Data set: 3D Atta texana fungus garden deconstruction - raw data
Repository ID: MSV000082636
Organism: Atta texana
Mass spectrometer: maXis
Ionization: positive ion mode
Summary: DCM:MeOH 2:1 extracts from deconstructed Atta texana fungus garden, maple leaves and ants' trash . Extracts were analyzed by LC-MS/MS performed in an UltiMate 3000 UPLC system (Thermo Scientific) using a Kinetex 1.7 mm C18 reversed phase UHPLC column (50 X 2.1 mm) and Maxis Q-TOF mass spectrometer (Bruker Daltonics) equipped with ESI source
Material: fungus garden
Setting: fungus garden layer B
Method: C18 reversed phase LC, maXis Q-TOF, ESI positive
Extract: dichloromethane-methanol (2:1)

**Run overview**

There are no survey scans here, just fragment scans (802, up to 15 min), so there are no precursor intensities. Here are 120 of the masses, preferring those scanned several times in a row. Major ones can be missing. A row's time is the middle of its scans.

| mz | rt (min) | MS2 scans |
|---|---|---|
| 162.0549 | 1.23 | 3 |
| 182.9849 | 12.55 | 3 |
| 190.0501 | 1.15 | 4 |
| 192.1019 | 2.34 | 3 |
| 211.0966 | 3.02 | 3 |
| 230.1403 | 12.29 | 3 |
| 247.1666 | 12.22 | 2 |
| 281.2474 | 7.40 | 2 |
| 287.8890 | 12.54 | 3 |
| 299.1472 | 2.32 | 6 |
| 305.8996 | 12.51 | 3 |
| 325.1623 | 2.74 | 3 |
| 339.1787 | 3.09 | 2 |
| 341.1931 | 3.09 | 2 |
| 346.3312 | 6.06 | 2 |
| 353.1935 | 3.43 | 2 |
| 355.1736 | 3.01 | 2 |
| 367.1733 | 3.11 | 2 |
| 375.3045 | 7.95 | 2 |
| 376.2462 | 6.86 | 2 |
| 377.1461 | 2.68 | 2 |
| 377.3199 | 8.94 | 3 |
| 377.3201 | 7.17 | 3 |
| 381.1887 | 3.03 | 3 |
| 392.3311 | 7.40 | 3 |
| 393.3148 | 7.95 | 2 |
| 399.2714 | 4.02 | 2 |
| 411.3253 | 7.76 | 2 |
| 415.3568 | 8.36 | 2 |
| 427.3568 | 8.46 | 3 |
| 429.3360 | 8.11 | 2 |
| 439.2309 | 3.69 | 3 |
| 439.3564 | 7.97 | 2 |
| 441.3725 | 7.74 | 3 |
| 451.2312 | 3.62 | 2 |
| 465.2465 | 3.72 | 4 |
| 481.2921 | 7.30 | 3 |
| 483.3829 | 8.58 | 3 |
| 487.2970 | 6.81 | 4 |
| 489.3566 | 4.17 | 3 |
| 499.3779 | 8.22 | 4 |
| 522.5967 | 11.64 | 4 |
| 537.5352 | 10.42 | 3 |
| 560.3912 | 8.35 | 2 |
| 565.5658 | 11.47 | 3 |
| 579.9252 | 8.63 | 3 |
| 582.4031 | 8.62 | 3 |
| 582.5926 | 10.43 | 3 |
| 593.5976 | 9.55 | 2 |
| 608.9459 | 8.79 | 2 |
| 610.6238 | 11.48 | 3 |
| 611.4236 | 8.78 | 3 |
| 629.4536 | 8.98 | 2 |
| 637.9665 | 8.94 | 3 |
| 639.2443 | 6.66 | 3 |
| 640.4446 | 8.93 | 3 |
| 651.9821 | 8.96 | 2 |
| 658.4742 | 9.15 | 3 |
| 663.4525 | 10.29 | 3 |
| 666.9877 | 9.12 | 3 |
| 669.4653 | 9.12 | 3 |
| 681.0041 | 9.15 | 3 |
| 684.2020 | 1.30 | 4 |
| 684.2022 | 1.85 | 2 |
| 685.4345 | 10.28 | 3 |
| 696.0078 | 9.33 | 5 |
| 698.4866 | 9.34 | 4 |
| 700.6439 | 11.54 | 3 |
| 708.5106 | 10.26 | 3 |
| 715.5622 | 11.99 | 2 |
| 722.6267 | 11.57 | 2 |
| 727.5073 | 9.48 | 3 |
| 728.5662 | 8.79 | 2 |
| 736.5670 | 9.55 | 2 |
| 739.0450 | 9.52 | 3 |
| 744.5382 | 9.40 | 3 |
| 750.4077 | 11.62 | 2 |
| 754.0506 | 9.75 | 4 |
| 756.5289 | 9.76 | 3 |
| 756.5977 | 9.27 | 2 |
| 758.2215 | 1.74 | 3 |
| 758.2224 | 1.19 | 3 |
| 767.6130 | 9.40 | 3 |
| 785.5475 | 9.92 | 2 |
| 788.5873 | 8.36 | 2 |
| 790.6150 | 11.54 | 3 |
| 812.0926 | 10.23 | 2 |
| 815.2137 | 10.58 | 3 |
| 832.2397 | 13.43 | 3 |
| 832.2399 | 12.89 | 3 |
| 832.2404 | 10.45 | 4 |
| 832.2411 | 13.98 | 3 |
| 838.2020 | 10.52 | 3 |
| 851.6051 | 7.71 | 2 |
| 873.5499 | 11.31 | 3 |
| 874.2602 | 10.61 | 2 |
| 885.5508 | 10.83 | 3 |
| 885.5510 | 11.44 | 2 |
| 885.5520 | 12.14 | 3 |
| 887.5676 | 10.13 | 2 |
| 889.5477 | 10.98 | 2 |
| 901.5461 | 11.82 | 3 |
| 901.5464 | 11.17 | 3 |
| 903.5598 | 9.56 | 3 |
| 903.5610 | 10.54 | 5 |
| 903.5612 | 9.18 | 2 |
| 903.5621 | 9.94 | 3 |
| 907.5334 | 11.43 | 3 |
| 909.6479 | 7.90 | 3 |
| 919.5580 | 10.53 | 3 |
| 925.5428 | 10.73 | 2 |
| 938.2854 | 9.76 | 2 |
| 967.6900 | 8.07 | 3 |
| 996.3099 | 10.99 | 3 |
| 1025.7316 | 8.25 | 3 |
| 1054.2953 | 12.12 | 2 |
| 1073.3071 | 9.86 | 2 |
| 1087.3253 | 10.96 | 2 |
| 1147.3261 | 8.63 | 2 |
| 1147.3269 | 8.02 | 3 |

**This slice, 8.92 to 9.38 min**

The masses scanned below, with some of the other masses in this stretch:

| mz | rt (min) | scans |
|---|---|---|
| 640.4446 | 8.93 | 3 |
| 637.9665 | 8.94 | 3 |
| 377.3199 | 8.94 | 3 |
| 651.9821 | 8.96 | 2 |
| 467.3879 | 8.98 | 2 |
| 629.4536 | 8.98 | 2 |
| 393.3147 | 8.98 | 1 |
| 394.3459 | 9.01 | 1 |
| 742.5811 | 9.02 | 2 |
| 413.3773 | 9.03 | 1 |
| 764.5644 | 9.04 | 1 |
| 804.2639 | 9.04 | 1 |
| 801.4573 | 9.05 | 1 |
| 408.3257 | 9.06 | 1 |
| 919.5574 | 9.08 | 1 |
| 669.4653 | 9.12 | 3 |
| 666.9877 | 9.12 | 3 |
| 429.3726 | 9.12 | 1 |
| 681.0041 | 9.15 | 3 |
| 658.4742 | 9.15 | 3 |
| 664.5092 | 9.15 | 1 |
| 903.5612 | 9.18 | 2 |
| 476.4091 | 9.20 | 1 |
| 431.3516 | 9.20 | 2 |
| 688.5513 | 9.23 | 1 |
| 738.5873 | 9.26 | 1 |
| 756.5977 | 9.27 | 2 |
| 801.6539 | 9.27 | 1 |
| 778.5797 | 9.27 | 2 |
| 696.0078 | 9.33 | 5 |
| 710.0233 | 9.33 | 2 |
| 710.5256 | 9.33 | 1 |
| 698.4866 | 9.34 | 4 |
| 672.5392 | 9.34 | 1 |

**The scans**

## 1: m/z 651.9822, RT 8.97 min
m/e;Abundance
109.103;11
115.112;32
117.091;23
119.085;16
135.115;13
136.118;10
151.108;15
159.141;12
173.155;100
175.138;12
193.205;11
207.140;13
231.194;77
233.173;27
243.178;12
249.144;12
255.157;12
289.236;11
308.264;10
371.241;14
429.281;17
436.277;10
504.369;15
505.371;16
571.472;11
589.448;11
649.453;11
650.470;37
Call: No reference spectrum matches. No confident formula. Fragments with one fitting formula: 151.108 C5H15N2O3+, 119.085 C9H11+, 117.091 C6H13O2+, 115.112 C7H15O+.

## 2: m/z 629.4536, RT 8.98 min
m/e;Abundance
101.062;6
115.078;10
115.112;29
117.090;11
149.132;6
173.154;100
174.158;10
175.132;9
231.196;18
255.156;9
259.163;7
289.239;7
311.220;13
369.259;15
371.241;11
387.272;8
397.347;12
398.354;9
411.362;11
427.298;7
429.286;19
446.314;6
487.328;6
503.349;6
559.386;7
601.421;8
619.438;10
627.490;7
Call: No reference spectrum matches. No confident formula. Fragments with one fitting formula: 173.154 C10H21O2+, 149.132 C11H17+, 115.112 C7H15O+.

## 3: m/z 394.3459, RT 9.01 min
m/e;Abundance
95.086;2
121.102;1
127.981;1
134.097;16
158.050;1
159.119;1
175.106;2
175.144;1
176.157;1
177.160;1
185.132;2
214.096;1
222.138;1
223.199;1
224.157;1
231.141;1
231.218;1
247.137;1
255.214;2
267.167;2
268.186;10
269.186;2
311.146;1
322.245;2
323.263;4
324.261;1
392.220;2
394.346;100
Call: Assigned ions: 185.132 C14H17+, 134.097 C9H12N+, 95.086 C7H11+. Likely DODPA, CC(C)(C)CC(C)(C)c1ccc(Nc2ccc(C(C)(C)CC(C)(C)C)cc2)cc1 (C28H43N, [M+H]+).

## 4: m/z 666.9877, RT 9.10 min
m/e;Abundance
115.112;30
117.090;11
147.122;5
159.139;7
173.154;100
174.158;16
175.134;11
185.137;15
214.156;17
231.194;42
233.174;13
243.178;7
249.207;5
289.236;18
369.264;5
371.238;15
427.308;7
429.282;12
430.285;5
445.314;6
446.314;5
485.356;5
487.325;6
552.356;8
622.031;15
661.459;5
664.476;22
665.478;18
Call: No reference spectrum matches. No confident formula. Fragments with one fitting formula: 173.154 C10H21O2+, 115.112 C7H15O+.

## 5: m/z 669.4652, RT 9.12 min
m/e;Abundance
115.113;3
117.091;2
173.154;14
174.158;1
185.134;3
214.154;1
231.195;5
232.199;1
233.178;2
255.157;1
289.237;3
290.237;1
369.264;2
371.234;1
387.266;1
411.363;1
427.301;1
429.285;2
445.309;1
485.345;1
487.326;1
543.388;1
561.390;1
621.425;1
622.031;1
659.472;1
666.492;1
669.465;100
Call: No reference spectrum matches. No confident formula. Fragments with one fitting formula: 173.154 C10H21O2+, 117.091 C6H13O2+.

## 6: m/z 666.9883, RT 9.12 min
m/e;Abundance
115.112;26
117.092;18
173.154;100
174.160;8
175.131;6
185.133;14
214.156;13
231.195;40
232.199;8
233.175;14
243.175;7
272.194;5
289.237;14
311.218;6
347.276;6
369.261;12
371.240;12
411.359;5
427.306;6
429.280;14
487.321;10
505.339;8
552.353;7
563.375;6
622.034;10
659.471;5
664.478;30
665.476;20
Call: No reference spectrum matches. No confident formula. Fragments with one fitting formula: 173.154 C10H21O2+, 115.112 C7H15O+.

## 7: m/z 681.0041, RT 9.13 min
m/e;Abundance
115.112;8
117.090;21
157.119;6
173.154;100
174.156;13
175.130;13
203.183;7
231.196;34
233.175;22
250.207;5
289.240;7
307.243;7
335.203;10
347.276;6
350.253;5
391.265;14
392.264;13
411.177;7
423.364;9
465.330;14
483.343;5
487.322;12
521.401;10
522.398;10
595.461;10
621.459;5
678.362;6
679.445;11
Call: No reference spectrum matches. No confident formula. Fragments with one fitting formula: 173.154 C10H21O2+, 115.112 C7H15O+.

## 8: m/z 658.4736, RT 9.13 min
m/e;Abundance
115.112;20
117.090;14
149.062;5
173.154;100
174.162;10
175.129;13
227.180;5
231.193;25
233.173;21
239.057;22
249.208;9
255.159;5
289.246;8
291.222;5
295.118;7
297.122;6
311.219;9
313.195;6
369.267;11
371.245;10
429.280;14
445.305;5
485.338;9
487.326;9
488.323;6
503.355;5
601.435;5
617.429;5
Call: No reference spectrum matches. No confident formula. Fragments with one fitting formula: 173.154 C10H21O2+, 115.112 C7H15O+.

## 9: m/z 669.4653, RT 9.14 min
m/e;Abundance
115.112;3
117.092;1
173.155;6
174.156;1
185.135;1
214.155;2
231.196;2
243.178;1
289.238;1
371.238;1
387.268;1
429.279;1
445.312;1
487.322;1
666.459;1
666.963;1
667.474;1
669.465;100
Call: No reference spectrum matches. No confident formula. Fragments with one fitting formula: 117.092 C6H13O2+, 115.112 C7H15O+.

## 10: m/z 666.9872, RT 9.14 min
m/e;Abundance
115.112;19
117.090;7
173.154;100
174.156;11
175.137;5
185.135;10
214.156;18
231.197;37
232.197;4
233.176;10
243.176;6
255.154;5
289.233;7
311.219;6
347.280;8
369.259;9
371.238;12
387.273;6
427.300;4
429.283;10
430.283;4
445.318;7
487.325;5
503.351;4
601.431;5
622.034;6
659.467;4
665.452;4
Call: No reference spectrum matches. No confident formula. Fragments with one fitting formula: 173.154 C10H21O2+, 115.112 C7H15O+.

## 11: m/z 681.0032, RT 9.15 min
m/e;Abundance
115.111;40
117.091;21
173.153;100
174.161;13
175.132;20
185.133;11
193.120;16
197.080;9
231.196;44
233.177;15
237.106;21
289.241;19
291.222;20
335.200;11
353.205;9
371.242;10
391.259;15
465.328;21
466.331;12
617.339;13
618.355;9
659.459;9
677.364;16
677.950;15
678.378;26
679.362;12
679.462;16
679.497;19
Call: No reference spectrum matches. No confident formula. Fragments with one fitting formula: 174.161 C8H20N3O+, 117.091 C6H13O2+.

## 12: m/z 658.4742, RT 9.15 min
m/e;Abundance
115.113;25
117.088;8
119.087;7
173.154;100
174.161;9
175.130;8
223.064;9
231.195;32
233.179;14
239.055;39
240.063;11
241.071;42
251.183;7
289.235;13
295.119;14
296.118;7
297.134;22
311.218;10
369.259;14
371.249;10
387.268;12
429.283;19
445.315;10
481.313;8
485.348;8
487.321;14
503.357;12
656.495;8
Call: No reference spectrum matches. No confident formula. Fragments with one fitting formula: 174.161 C8H20N3O+, 173.154 C10H21O2+.

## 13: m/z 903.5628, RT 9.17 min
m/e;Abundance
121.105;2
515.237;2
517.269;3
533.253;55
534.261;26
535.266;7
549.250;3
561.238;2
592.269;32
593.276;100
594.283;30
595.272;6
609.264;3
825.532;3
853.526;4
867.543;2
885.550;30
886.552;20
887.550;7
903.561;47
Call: Tentative composition C55H75N4O7+.

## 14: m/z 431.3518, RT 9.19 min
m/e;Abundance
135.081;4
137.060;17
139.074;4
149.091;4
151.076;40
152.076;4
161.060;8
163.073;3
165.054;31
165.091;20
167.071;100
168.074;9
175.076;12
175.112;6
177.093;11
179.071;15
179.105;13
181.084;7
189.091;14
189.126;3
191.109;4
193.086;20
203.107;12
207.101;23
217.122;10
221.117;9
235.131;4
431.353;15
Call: Ion C28H47O3+, likely [M+H]+ of C28H46O3; structure open.
Structure candidates for C28H46O3 [M+H]+, most likely first: CC1=C(C)C2=C(CCC(C)(CCCC(C)CCCC(C)CCCC(C)C)O2)C(=O)C1=O: 11%; CC(=CCC1=C(O)C(C)=C(C)C(=O)C1=O)CCCC(C)CCCC(C)CCCC(C)C: 6%; Cc1c(O)cc2c(c1C)OC(C)(CCCC(C)CCCC(C)CCCC(C)C)CC2=O: 5%; Cc1c(O)cc2c(c1C=O)OC(C)(CCCC(C)CCCC(C)CCCC(C)C)CC2: 3%; other: 75%

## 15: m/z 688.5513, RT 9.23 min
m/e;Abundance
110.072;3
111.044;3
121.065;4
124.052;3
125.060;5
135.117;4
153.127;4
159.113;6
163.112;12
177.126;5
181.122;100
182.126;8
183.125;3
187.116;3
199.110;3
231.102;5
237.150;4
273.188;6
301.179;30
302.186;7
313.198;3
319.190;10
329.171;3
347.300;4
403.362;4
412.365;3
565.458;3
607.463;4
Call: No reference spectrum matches. No confident formula. Fragments with one fitting formula: 163.112 C11H15O+, 125.060 C7H9O2+.

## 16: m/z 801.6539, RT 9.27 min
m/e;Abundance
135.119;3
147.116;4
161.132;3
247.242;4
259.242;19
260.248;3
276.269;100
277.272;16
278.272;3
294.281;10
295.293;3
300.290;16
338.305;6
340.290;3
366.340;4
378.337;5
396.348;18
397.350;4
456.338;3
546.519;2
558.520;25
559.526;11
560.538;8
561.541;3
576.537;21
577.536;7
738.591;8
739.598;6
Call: Ion C45H89N2O9+, likely [M+NH4]+ of C45H85NO9; structure open. Likely class: Sphingolipids.

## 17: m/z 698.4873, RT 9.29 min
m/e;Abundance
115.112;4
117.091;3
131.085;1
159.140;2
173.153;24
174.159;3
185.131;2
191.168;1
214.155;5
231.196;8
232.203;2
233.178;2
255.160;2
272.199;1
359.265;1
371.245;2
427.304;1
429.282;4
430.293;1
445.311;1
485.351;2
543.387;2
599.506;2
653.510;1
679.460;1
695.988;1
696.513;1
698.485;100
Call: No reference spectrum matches. No confident formula. Fragments with one fitting formula: 131.085 C10H11+, 117.091 C6H13O2+, 115.112 C7H15O+.

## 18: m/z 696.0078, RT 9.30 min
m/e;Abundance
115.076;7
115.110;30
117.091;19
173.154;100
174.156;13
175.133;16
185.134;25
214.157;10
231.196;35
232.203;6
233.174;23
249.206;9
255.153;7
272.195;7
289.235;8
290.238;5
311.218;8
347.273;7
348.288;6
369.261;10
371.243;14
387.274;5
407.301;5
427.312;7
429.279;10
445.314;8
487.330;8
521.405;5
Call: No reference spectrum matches. No confident formula. Fragments with one fitting formula: 173.154 C10H21O2+, 117.091 C6H13O2+, 115.076 C6H11O2+.

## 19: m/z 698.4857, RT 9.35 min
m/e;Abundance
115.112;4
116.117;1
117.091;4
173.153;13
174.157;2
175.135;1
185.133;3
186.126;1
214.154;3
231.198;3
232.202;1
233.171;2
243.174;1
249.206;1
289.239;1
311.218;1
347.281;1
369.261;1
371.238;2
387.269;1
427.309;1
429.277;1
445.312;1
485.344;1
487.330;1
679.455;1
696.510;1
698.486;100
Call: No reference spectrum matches. No confident formula. Fragments with one fitting formula: 117.091 C6H13O2+, 115.112 C7H15O+.

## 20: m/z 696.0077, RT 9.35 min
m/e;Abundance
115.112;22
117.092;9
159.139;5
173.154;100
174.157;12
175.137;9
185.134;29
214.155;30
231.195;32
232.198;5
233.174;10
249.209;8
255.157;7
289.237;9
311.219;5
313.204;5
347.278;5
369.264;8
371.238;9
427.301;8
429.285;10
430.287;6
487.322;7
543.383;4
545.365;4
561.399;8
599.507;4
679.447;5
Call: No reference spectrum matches. No confident formula. Fragments with one fitting formula: 173.154 C10H21O2+, 115.112 C7H15O+.

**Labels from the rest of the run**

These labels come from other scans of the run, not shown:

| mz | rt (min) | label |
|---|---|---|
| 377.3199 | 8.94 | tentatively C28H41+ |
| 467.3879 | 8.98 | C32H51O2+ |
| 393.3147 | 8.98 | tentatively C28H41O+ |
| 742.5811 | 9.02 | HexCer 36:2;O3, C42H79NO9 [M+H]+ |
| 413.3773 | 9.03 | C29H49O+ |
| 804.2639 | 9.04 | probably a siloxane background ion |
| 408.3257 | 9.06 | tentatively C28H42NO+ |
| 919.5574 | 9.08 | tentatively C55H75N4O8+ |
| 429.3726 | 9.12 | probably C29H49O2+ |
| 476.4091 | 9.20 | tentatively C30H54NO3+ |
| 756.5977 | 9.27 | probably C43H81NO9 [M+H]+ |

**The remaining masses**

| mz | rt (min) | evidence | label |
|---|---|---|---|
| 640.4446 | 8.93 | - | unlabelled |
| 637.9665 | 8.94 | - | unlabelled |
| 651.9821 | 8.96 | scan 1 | unlabelled |
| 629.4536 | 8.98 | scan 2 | unlabelled |
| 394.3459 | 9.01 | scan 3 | likely DODPA, C28H43N [M+H]+, usually a lab contaminant |
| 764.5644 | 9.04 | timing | probably [M+Na]+ of the molecule that gives 742.5811 (HexCer 36:2;O3) |
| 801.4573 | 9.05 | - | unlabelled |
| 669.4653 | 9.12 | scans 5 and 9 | unlabelled |
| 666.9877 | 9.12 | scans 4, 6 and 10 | unlabelled |
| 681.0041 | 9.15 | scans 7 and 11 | unlabelled |
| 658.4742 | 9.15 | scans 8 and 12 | unlabelled |
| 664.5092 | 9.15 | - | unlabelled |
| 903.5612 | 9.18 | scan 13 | tentatively C55H75N4O7+ |
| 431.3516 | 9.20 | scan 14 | probably C28H46O3 [M+H]+ |
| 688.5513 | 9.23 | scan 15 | unlabelled |
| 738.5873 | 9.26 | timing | probably [M+H-H2O]+ of the molecule that gives 756.5977 (C43H81NO9) |
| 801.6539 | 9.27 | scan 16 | probably C45H85NO9 [M+NH4]+ |
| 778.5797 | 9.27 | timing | probably [M+Na]+ of the molecule that gives 756.5977 (C43H81NO9) |
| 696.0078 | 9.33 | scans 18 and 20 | unlabelled |
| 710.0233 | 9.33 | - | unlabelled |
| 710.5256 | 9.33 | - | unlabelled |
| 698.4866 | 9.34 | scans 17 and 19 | unlabelled |
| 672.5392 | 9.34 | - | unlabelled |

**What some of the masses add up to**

- At 9.02 min, 2 masses probably come from one molecule, HexCer 36:2;O3 (C42H79NO9): 742.5811 [M+H]+ and 764.5644 [M+Na]+.
- At 9.27 min, 3 masses probably come from one molecule, C43H81NO9: 756.5977 [M+H]+, 778.5797 [M+Na]+ and 738.5873 [M+H-H2O]+.